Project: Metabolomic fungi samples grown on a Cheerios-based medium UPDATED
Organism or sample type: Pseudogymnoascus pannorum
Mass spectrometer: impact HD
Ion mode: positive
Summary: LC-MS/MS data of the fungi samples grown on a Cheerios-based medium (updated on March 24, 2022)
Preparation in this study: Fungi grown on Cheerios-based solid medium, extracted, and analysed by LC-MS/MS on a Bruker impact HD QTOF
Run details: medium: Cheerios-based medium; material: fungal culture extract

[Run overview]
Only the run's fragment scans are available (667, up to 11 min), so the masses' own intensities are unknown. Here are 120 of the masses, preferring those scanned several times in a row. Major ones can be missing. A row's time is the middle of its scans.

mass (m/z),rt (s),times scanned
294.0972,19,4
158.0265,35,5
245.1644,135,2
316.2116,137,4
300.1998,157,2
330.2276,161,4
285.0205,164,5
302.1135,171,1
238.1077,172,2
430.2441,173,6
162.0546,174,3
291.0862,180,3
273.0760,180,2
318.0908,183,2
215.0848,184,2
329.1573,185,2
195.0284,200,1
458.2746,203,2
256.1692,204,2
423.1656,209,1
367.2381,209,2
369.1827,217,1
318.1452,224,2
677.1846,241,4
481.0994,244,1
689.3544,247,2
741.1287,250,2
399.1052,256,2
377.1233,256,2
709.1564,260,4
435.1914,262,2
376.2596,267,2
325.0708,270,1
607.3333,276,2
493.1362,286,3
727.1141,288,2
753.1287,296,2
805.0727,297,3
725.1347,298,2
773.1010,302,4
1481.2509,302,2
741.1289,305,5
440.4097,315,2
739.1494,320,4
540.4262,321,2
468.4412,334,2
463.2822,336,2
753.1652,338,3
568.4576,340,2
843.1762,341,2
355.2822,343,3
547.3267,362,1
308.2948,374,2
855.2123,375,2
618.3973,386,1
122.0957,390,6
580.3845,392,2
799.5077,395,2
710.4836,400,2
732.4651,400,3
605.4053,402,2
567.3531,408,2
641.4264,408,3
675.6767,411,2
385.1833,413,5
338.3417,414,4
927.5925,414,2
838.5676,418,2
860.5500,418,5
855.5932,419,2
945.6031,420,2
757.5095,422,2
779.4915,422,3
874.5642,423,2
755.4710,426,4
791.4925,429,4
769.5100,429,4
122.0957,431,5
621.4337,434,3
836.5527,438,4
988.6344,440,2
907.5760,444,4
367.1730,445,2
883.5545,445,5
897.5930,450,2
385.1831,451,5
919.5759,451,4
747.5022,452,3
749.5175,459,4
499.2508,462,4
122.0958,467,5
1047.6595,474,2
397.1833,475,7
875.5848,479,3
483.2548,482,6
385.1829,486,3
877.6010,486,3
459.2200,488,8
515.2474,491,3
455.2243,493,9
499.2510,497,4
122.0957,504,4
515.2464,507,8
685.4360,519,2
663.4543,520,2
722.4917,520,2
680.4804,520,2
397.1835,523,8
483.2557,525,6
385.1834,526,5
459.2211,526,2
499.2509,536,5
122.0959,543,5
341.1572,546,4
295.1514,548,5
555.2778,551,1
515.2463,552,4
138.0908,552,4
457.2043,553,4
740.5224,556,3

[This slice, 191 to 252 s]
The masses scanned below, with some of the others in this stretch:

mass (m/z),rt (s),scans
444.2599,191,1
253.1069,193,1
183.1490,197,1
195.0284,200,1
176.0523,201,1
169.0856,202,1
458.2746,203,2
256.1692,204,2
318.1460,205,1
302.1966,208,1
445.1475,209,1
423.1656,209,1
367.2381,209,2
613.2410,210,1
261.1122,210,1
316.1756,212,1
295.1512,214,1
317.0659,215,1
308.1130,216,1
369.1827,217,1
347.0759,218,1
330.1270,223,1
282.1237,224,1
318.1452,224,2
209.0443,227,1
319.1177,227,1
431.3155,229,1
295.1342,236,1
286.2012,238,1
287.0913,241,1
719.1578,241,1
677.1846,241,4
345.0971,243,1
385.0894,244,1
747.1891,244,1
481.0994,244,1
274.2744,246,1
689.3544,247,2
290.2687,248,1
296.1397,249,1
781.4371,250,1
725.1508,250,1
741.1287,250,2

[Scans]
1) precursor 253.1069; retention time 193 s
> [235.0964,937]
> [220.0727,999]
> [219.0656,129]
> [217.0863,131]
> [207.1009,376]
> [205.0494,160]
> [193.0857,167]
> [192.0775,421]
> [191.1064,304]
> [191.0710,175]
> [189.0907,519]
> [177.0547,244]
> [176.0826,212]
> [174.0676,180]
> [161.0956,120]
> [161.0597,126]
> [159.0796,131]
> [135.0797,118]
Likely formula C13H16O5 ([M+H]+, ion C13H17O5+). Estimated probability 0.95.
Fragment ions:
  135.0797 C9H11O+ (C4H6O4 lost)
  159.0796 C11H11O+ (C2H6O4 lost)
  161.0597 C10H9O2+ (C3H8O3 lost)
  161.0956 C11H13O+ (C2H4O4 lost)
  174.0676 C11H10O2+•
  176.0826 C11H12O2+•
  177.0547 C10H9O3+ (C3H8O2 lost)
  189.0907 C12H13O2+ (CH2O2 + H2O lost)
  191.1064 C12H15O2+ (CH2O3 lost)
  192.0775 C11H12O3+•
  193.0857 C11H13O3+ (C2H4O2 lost)
  205.0494 C11H9O4+
  207.1009 C12H15O3+ (CH2O2 lost)
  220.0727 C12H12O4+•
  235.0964 C13H15O4+ (H2O lost)

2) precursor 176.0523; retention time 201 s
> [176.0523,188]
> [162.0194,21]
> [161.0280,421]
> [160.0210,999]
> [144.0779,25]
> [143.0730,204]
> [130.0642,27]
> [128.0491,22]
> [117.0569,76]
Likely formula C10H9NS ([M+H]+, ion C10H10NS+). Estimated probability 0.78.
Fragment ions:
  143.0730 C10H9N+•
  160.0210 C9H6NS+ (CH4 lost)
  161.0280 C9H7NS+•
  176.0523 C10H10NS+ precursor
Possible structures for C10H9NS [M+H]+ (probability):
  8-methylsulfanylquinoline, CSc1cccc2cccnc12: 0.46
  something else: 0.54

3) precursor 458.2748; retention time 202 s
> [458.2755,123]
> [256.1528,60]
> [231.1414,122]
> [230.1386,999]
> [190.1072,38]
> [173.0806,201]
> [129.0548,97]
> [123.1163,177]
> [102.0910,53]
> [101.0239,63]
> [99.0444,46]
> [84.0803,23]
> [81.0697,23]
Likely formula C23H39NO8 ([M+H]+, ion C23H40NO8+). Estimated probability 0.93. Likely class: Carboxylic acids and derivatives.
Fragment ions:
  99.0444 C5H7O2+
  101.0239 C4H5O3+
  102.0910 C5H12NO+
  123.1163 C9H15+
  129.0548 C6H9O3+
  173.0806 C8H13O4+
  230.1386 C11H20NO4+
  256.1528 C13H22NO4+
  458.2755 C23H40NO8+ precursor
Possible structures for C23H39NO8 [M+H]+ (probability):
  CCOC(=O)CCC(=O)OCCN1C(C)(C)CC(OC(=O)CCC(=O)OCC)CC1(C)C (in silico): 0.22
  something else: 0.78

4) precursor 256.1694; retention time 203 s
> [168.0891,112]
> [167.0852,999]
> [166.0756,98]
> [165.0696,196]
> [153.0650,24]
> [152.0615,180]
Composition C17H22NO+; not identified further. Estimated probability 1.00. Likely class: Benzene and substituted derivatives.
Fragment ions:
  152.0615 C12H8+•
  167.0852 C13H11+ (C4H11NO lost)

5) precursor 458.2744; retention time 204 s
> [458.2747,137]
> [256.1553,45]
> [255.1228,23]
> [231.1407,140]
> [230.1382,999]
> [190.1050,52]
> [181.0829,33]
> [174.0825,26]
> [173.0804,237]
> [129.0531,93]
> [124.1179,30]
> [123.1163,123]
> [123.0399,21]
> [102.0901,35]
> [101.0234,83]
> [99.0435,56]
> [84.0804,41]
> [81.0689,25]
Likely formula C23H39NO8 ([M+H]+, ion C23H40NO8+). Estimated probability 0.92. Likely class: Carboxylic acids and derivatives.
Fragment ions:
  84.0804 C5H10N+
  99.0435 C5H7O2+
  101.0234 C4H5O3+
  123.1163 C9H15+
  173.0804 C8H13O4+
  230.1382 C11H20NO4+
  458.2747 C23H40NO8+ precursor
Possible structures for C23H39NO8 [M+H]+ (probability):
  CCOC(=O)CCC(=O)OCCN1C(C)(C)CC(OC(=O)CCC(=O)OCC)CC1(C)C (in silico): 0.22
  something else: 0.78

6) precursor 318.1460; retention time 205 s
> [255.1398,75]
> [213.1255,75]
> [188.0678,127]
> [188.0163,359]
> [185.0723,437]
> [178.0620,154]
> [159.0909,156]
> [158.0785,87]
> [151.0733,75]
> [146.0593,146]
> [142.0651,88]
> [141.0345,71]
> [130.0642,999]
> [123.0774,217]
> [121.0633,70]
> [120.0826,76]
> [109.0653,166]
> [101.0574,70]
Best ion formula, uncertain: C16H20N3O4+. This scan alone may not settle the call. Estimated probability 0.53.
Fragment ions:
  109.0653 C7H9O+
  130.0642 C9H8N+ (C7H12N2O4 lost)
  142.0651 C10H8N+ (C6H12N2O4 lost)
  146.0593 C9H8NO+ (C7H12N2O3 lost)
  159.0909 C10H11N2+ (C6H9NO4 lost)
  178.0620 C10H10O3+•

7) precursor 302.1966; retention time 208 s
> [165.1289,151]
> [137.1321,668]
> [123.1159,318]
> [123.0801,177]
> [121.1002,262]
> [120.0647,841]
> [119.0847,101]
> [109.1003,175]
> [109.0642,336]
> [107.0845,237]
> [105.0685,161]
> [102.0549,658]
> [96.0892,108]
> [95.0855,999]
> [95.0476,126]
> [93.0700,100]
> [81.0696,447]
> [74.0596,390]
Likely formula C15H27NO5 ([M+H]+, ion C15H28NO5+). Estimated probability 0.97. Likely class: Carboxylic acids and derivatives.
Fragment ions:
  74.0596 C3H8NO+
  81.0696 C6H9+
  93.0700 C7H9+
  95.0855 C7H11+
  102.0549 C4H8NO2+
  107.0845 C8H11+ (C7H17NO5 lost)
  109.0642 C7H9O+ (C8H19NO4 lost)
  109.1003 C8H13+ (C7H15NO5 lost)
  119.0847 C9H11+
  120.0647 C4H10NO3+ (C11H18O2 lost)
  121.1002 C9H13+ (C6H15NO5 lost)
  123.1159 C9H15+ (C6H13NO5 lost)
  137.1321 C10H17+ (C5H11NO5 lost)

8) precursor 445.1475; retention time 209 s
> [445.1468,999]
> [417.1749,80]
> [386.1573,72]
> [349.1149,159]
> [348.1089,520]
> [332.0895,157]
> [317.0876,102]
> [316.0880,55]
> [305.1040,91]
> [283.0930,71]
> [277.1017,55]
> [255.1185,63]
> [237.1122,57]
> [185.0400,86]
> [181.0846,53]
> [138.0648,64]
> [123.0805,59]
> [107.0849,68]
Best ion formula, uncertain: C21H26NaO9+. This ion alone may not settle the call.

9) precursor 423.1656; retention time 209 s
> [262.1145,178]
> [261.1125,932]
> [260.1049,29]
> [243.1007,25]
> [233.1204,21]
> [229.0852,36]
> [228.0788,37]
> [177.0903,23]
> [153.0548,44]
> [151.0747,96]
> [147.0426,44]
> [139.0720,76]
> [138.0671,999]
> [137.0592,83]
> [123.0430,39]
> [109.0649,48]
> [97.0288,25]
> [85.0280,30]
Likely formula C21H26O9 ([M+H]+, ion C21H27O9+).

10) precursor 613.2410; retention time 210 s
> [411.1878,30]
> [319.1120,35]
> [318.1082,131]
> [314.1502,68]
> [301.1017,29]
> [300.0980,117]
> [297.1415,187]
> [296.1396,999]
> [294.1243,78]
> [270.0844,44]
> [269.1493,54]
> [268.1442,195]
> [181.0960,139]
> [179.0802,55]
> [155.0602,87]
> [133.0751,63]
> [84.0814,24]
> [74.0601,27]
Low-mass fragments fit 155.0602 C10H7N2+, 133.0751 C8H9N2+. No confident formula. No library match.

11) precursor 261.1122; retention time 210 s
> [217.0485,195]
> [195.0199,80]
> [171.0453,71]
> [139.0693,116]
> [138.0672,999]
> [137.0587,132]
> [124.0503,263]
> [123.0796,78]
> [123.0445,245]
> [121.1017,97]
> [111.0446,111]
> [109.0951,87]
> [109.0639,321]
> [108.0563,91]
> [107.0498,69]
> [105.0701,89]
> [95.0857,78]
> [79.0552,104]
Likely formula C15H16O4 ([M+H]+, ion C15H17O4+). Estimated probability 0.90. Likely class: Benzene and substituted derivatives.
Fragment ions:
  95.0857 C7H11+ (C8H6O4 lost)
  105.0701 C8H9+ (C7H8O4 lost)
  109.0639 C7H9O+ (C8H8O3 lost)
  111.0446 C6H7O2+ (C9H10O2 lost)
  121.1017 C9H13+ (C6H4O4 lost)
  137.0587 C8H9O2+ (C7H8O2 lost)
  138.0672 C8H10O2+•
  217.0485 C12H9O4+ (C3H8 lost)
Possible structures for C15H16O4 [M+H]+ (probability):
  Cyperine, COc1cc(C)c(Oc2cc(C)cc(O)c2)c(O)c1: 0.25
  something else: 0.75

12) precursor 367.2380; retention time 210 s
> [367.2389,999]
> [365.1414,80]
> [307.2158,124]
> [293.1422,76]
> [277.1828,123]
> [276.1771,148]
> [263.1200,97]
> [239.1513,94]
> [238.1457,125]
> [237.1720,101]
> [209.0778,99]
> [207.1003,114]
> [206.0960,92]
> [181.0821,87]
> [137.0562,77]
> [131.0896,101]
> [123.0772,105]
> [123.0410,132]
Best ion formula, uncertain: C23H31N2O2+.

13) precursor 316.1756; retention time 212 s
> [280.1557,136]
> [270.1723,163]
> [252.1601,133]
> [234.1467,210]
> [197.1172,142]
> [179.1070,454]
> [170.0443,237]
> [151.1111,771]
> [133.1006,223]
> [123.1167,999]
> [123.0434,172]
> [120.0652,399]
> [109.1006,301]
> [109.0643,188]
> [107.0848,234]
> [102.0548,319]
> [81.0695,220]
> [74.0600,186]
Likely formula C15H25NO6 ([M+H]+, ion C15H26NO6+). Estimated probability 0.93. Likely class: Carboxylic acids and derivatives.
Fragment ions:
  74.0600 C3H8NO+
  81.0695 C6H9+
  102.0548 C4H8NO2+
  107.0848 C8H11+
  109.0643 C7H9O+
  109.1006 C8H13+
  120.0652 C4H10NO3+ (C11H16O3 lost)
  123.1167 C9H15+ (C6H11NO6 lost)
  133.1006 C10H13+ (C5H13NO6 lost)
  151.1111 C10H15O+ (C5H11NO5 lost)
  170.0443 C7H8NO4+ (C8H18O2 lost)
  179.1070 C11H15O2+ (C4H11NO4 lost)
  197.1172 C11H17O3+ (C4H9NO3 lost)

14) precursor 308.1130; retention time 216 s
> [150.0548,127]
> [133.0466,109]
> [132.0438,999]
Best ion formula, uncertain: C15H18NO6+. Estimated probability 0.63.
Fragment ions:
  132.0438 C8H6NO+ (C7H12O5 lost)
  150.0548 C8H8NO2+ (C7H10O4 lost)
Possible structures for C15H17NO6 [M+H]+ (probability):
  Ochraspergillic acid A, COC1=CC(=O)OC1(O)C(C)CNc1ccccc1C(=O)O: 0.30
  Ochraspergillic acid B, COC1=CC(=O)OC1(O)C(C)CNc1ccc(C(=O)O)cc1: 0.08
  something else: 0.62

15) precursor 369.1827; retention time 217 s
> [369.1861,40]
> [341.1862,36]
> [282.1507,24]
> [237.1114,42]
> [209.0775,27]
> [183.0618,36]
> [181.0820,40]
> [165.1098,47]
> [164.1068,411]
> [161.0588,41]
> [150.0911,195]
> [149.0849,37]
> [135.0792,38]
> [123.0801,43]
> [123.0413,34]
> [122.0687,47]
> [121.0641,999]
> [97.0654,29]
Likely formula C21H24N2O4 ([M+H]+, ion C21H25N2O4+). Estimated probability 0.96. Likely class: Carboxylic acids and derivatives.
Fragment ions:
  121.0641 C8H9O+
  150.0911 C9H12NO+
  161.0588 C10H9O2+
  164.1068 C10H14NO+
  237.1114 C13H17O4+ (C8H8N2 lost)
Possible structures for C21H24N2O4 [M+H]+ (probability):
  COc1ccc(CC2NC(=O)C(Cc3ccc(OC)cc3)N(C)C2=O)cc1 (in silico): 0.16
  COc1ccc(CC2C(=O)N(C)C(Cc3ccc(O)cc3)C(=O)N2C)cc1 (in silico): 0.04
  something else: 0.80

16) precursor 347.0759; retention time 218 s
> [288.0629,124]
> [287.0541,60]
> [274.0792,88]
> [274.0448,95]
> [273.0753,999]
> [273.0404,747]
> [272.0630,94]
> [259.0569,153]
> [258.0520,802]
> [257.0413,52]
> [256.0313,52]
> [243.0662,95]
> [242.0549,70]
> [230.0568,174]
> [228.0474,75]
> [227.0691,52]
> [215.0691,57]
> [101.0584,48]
Likely formula C17H14O8 ([M+H]+, ion C17H15O8+). This scan alone may not settle the call. Estimated probability 0.89.
Fragment ions:
  101.0584 C5H9O2+
  215.0691 C13H11O3+ (C4H4O5 lost)
  227.0691 C14H11O3+ (C3H4O5 lost)
  230.0568 C13H10O4+•
  258.0520 C14H10O5+•
  273.0753 C15H13O5+ (C2H2O3 lost)
  287.0541 C15H11O6+ (C2H4O2 lost)
  288.0629 C15H12O6+•
Possible structures for C17H14O8 [M+H]+ (probability):
  COC(=O)C1=CC(=O)C=C(OC)C12OC(=O)c1c(O)cc(C)cc1O2: 0.13
  something else: 0.87

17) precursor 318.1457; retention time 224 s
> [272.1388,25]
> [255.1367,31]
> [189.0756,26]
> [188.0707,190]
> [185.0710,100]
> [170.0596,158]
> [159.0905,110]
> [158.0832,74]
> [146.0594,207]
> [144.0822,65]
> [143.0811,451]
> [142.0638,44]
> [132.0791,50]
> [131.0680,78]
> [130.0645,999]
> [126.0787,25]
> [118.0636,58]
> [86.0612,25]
Likely formula C16H19N3O4 ([M+H]+, ion C16H20N3O4+). Estimated probability 0.76.
Fragment ions:
  130.0645 C9H8N+ (C7H12N2O4 lost)
  142.0638 C10H8N+ (C6H12N2O4 lost)
  143.0811 C6H11N2O2+ (C10H9NO2 lost)
  146.0594 C9H8NO+ (C7H12N2O3 lost)
  159.0905 C10H11N2+ (C6H9NO4 lost)
  170.0596 C11H8NO+ (C5H12N2O3 lost)
  185.0710 C11H9N2O+ (C5H11NO3 lost)
  188.0707 C11H10NO2+ (C5H10N2O2 lost)

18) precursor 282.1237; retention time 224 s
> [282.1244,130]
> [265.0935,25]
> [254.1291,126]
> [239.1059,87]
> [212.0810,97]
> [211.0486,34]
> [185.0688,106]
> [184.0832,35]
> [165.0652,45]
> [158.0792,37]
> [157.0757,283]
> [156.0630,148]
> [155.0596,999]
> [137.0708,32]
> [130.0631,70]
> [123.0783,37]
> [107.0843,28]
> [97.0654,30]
Likely formula C16H15N3O2 ([M+H]+, ion C16H16N3O2+). Estimated probability 0.78.
Fragment ions:
  155.0596 C10H7N2+ (C6H9NO2 lost)
  157.0757 C10H9N2+ (C6H7NO2 lost)
  165.0652 C8H9N2O2+ (C8H7N lost)
  212.0810 C12H10N3O+ (C4H6O lost)
  282.1244 C16H16N3O2+ precursor

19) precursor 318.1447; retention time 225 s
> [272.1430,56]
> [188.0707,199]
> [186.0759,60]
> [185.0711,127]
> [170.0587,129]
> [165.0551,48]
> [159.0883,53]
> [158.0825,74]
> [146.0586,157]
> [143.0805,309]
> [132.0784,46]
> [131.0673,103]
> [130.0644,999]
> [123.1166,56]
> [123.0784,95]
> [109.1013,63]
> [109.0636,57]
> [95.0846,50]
Likely formula C16H19N3O4 ([M+H]+, ion C16H20N3O4+). Estimated probability 0.74.
Fragment ions:
  95.0846 C7H11+
  109.0636 C7H9O+
  109.1013 C8H13+
  123.1166 C9H15+ (C7H5N3O4 lost)
  130.0644 C9H8N+ (C7H12N2O4 lost)
  143.0805 C6H11N2O2+ (C10H9NO2 lost)
  146.0586 C9H8NO+ (C7H12N2O3 lost)
  170.0587 C11H8NO+ (C5H12N2O3 lost)
  185.0711 C11H9N2O+ (C5H11NO3 lost)
  188.0707 C11H10NO2+ (C5H10N2O2 lost)

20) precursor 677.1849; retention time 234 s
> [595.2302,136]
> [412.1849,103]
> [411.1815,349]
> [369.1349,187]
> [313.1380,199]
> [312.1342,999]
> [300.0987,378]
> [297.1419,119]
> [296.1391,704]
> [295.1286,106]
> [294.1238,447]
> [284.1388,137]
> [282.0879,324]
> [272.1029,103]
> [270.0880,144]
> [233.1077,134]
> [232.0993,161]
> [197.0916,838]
Likely formula C32H32N6O7S2 ([M+H]+, ion C32H33N6O7S2+). Estimated probability 0.85. Likely class: Indoles and derivatives.
Fragment ions:
  197.0916 C9H13N2O3+
  232.0993 C10H18NO3S+
Possible structures (probability):
  C=C1C(=O)N2C3Nc4ccccc4C3(C34c5ccccc5NC3N3C(=O)C5(C(C)C)SSC3(C(=O)N5C)C4O)C(O)C2(O)C(=O)N1C as [M+H]+ (in silico): 0.08
  CC(C)C12SSC3(C(=O)N1C)C(O)C1(C45c6ccccc6NC4N4C(=O)C(CO)N(C)C(=O)C4(O)C5O)c4ccccc4NC1N3C2=O as [M+H-H2O]+ (in silico): 0.03
  something else: 0.89

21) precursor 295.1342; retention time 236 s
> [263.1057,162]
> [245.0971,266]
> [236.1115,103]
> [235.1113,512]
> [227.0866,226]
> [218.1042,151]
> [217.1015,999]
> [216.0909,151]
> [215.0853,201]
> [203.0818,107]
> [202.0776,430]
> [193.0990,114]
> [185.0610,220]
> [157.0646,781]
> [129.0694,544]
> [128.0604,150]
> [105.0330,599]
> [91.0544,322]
Likely formula C19H18O3 ([M+H]+, ion C19H19O3+). Estimated probability 0.99.
Fragment ions:
  91.0544 C7H7+
  105.0330 C7H5O+ (C12H14O2 lost)
  129.0694 C10H9+ (C9H10O3 lost)
  157.0646 C11H9O+ (C8H10O2 lost)
  202.0776 C16H10+•
  215.0853 C17H11+
  235.1113 C17H15O+ (C2H4O2 lost)
  263.1057 C18H15O2+ (CH4O lost)

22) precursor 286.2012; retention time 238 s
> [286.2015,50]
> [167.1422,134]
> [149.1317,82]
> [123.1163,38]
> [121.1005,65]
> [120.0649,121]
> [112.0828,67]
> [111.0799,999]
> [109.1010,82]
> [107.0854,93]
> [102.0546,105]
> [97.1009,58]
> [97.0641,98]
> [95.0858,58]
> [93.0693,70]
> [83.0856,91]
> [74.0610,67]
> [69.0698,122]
Composition C15H28NO4+; not identified further. Estimated probability 1.00.
Fragment ions:
  69.0698 C5H9+
  83.0856 C6H11+
  93.0693 C7H9+ (C8H19NO4 lost)
  95.0858 C7H11+ (C8H17NO4 lost)
  97.0641 C6H9O+ (C9H19NO3 lost)
  97.1009 C7H13+ (C8H15NO4 lost)
  102.0546 C4H8NO2+ (C11H20O2 lost)
  107.0854 C8H11+ (C7H17NO4 lost)
  109.1010 C8H13+ (C7H15NO4 lost)
  111.0799 C7H11O+ (C8H17NO3 lost)
  120.0649 C4H10NO3+ (C11H18O lost)
  121.1005 C9H13+ (C6H15NO4 lost)
  149.1317 C11H17+ (C4H11NO4 lost)
  167.1422 C11H19O+ (C4H9NO3 lost)
  286.2015 C15H28NO4+ precursor

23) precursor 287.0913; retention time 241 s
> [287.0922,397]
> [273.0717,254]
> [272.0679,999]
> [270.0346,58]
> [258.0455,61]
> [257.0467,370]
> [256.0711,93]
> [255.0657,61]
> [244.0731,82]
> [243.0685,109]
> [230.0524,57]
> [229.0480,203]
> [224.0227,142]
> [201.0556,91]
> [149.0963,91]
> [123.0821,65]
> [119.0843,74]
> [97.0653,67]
Likely formula C16H14O5 ([M+H]+, ion C16H15O5+). This scan alone may not settle the call. Estimated probability 0.74.
Fragment ions:
  97.0653 C6H9O+ (C10H6O4 lost)
  119.0843 C9H11+ (C7H4O5 lost)
  229.0480 C13H9O4+ (C3H6O lost)
  272.0679 C15H12O5+•
  287.0922 C16H15O5+ precursor
Possible structures for C16H14O5 [M+H]+ (probability):
  Heminigerone, COc1cc(OC)c2c(O)c3c(=O)cc(C)oc3cc2c1: 0.06
  Flavasperone, COc1cc(OC)c2c(c1)cc(O)c1c(=O)cc(C)oc12: 0.04
  something else: 0.90

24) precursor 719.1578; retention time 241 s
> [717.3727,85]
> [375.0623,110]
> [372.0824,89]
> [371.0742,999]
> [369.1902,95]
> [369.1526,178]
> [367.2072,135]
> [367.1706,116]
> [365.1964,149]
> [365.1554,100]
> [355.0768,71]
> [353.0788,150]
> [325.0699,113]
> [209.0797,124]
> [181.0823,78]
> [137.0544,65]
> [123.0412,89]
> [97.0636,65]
Best ion formula, uncertain: C34H32NaO16+. Estimated probability 0.53.
Fragment ions:
  97.0636 C6H9O+
  181.0823 C8H14NaO3+
  209.0797 C11H13O4+
  325.0699 C18H13O6+
  353.0788 C23H13O4+
  355.0768 C17H16NaO7+
  369.1526 C18H25O8+
  371.0742 C19H15O8+
  375.0623 C23H12NaO4+

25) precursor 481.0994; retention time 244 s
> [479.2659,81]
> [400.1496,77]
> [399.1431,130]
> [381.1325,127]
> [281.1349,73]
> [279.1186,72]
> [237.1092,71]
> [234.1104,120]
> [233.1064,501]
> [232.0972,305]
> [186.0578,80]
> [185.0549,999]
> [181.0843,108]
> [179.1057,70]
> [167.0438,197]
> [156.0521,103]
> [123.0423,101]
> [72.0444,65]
Tentatively CN1C(=O)C23SSC1(CO)C(=O)N2C1Nc2ccccc2C1(c1c[nH]c2ccccc12)C3O or a related isomer (C23H20N4O4S2, [M+H]+). Estimated probability 0.50. Likely class: Indoles and derivatives.
Fragment ions:
  72.0444 C3H6NO+
  156.0521 C6H8N2O3+•
  167.0438 C7H7N2O3+
  179.1057 C11H15O2+
  181.0843 C8H11N3O2+•
  185.0549 C7H9N2O4+
  279.1186 C19H19S+
  381.1325 C23H17N4O2+
  399.1431 C23H19N4O3+ (H2OS2 lost)

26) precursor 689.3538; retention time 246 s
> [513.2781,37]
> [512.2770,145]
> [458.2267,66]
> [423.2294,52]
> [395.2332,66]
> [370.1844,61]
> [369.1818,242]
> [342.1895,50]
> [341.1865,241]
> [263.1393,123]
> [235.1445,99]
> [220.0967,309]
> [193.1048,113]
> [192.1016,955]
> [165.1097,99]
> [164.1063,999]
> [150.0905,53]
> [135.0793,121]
Low-mass fragments fit 164.1063 C10H14NO+, 150.0905 C9H12NO+. No confident formula. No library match.

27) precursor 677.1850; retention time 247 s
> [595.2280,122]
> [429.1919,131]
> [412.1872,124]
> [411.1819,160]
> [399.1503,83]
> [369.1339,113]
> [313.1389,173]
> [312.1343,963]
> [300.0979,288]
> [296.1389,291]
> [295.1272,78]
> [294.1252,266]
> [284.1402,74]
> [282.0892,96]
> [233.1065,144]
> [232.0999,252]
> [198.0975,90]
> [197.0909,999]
Likely formula C32H32N6O7S2 ([M+H]+, ion C32H33N6O7S2+). Estimated probability 0.85. Likely class: Indoles and derivatives.
Fragment ions:
  197.0909 C9H13N2O3+
  198.0975 C7H12N5O2+
  232.0999 C10H18NO3S+
  282.0892 C12H16N3O3S+
  294.1252 C14H20N3O2S+
  296.1389 C17H18N3O2+
  595.2280 C32H31N6O6+ (H2OS2 lost)
Possible structures (probability):
  C=C1C(=O)N2C3Nc4ccccc4C3(C34c5ccccc5NC3N3C(=O)C5(C(C)C)SSC3(C(=O)N5C)C4O)C(O)C2(O)C(=O)N1C as [M+H]+ (in silico): 0.08
  CC(C)C12SSC3(C(=O)N1C)C(O)C1(C45c6ccccc6NC4N4C(=O)C(CO)N(C)C(=O)C4(O)C5O)c4ccccc4NC1N3C2=O as [M+H-H2O]+ (in silico): 0.03
  something else: 0.89

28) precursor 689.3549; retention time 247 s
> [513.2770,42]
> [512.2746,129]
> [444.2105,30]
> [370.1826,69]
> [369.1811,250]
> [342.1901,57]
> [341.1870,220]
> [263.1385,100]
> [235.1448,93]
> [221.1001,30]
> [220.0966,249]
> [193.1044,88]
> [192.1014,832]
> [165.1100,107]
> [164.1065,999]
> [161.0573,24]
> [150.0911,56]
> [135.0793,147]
Low-mass fragments fit 164.1065 C10H14NO+, 150.0911 C9H12NO+. No confident formula. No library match.

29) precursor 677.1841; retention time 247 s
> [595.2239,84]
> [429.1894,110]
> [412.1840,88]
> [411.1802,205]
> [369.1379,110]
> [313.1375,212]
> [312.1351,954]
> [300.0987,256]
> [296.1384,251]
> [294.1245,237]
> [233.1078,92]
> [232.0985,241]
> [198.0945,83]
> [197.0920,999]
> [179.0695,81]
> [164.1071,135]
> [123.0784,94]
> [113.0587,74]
Likely formula C32H32N6O7S2 ([M+H]+, ion C32H33N6O7S2+). Estimated probability 0.84. Likely class: Indoles and derivatives.
Fragment ions:
  113.0587 C6H9O2+
  164.1071 C10H14NO+
  197.0920 C9H13N2O3+
Possible structures (probability):
  C=C1C(=O)N2C3Nc4ccccc4C3(C34c5ccccc5NC3N3C(=O)C5(C(C)C)SSC3(C(=O)N5C)C4O)C(O)C2(O)C(=O)N1C as [M+H]+ (in silico): 0.08
  CC(C)C12SSC3(C(=O)N1C)C(O)C1(C45c6ccccc6NC4N4C(=O)C(CO)N(C)C(=O)C4(O)C5O)c4ccccc4NC1N3C2=O as [M+H-H2O]+ (in silico): 0.03
  something else: 0.89

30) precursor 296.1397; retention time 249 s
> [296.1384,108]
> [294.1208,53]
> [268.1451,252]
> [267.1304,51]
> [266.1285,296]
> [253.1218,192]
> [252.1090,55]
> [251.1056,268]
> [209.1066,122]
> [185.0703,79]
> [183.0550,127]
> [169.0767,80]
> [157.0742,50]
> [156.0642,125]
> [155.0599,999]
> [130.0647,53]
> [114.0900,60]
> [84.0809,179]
Likely formula C17H17N3O2 ([M+H]+, ion C17H18N3O2+). Estimated probability 0.78.
Fragment ions:
  84.0809 C5H10N+
  114.0900 C6H12NO+ (C11H6N2O lost)
  130.0647 C9H8N+ (C8H10N2O2 lost)
  155.0599 C10H7N2+ (C7H11NO2 lost)
  183.0550 C11H7N2O+ (C6H11NO lost)
  185.0703 C11H9N2O+ (C6H9NO lost)
  209.1066 C14H13N2+ (C3H5NO2 lost)
  266.1285 C16H16N3O+ (CH2O lost)
  296.1384 C17H18N3O2+ precursor

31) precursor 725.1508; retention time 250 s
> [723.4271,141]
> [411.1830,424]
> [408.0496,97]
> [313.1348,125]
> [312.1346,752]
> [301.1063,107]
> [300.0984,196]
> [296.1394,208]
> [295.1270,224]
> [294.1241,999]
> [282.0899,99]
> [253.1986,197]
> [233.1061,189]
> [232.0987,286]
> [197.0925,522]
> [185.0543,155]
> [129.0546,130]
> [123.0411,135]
Low-mass fragments fit 129.0546 C6H9O3+. No confident formula. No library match.

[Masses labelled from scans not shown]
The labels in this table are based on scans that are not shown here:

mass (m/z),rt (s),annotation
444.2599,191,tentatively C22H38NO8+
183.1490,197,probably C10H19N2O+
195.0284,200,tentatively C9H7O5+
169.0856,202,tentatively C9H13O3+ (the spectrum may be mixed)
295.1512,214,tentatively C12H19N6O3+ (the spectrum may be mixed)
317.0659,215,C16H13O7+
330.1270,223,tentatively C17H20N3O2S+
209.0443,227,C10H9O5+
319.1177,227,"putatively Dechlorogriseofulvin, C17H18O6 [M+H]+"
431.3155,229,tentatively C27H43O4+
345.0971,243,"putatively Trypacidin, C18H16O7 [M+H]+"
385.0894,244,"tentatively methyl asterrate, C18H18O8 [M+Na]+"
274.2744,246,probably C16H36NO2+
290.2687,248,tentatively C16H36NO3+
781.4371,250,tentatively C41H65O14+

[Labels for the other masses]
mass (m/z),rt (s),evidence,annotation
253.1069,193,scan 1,probably C13H16O5 [M+H]+
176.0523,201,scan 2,probably C10H9NS [M+H]+
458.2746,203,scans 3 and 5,probably C23H39NO8 [M+H]+
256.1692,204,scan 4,C17H22NO+
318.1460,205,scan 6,tentatively C16H20N3O4+
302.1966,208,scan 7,probably C15H27NO5 [M+H]+
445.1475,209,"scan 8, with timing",probably [M+Na]+ of the molecule that gives 423.1656 (C21H26O9)
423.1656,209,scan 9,probably C21H26O9 [M+H]+
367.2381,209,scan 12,tentatively C23H31N2O2+
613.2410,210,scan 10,no label
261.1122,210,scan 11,probably C15H16O4 [M+H]+
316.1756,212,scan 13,probably C15H25NO6 [M+H]+
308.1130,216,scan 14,tentatively C15H18NO6+
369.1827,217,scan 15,probably C21H24N2O4 [M+H]+
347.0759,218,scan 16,probably C17H14O8 [M+H]+
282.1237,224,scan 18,probably C16H15N3O2 [M+H]+
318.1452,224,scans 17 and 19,probably C16H19N3O4 [M+H]+
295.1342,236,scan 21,probably C19H18O3 [M+H]+
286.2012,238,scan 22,C15H28NO4+
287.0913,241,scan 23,probably C16H14O5 [M+H]+
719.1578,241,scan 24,tentatively C34H32NaO16+
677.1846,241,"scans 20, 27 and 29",probably C32H32N6O7S2 [M+H]+
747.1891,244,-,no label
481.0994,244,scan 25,"tentatively CN1C(=O)C23SSC1(CO)C(=O)N2C1Nc2ccccc2C1(c1c[nH]c2ccccc12)C3O or an isomer, C23H20N4O4S2 [M+H]+"
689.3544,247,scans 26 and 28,no label
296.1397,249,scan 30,probably C17H17N3O2 [M+H]+
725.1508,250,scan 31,no label
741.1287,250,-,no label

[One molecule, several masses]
- At 209 s, 2 masses probably come from one molecule, C21H26O9: 423.1656 [M+H]+ and 445.1475 [M+Na]+.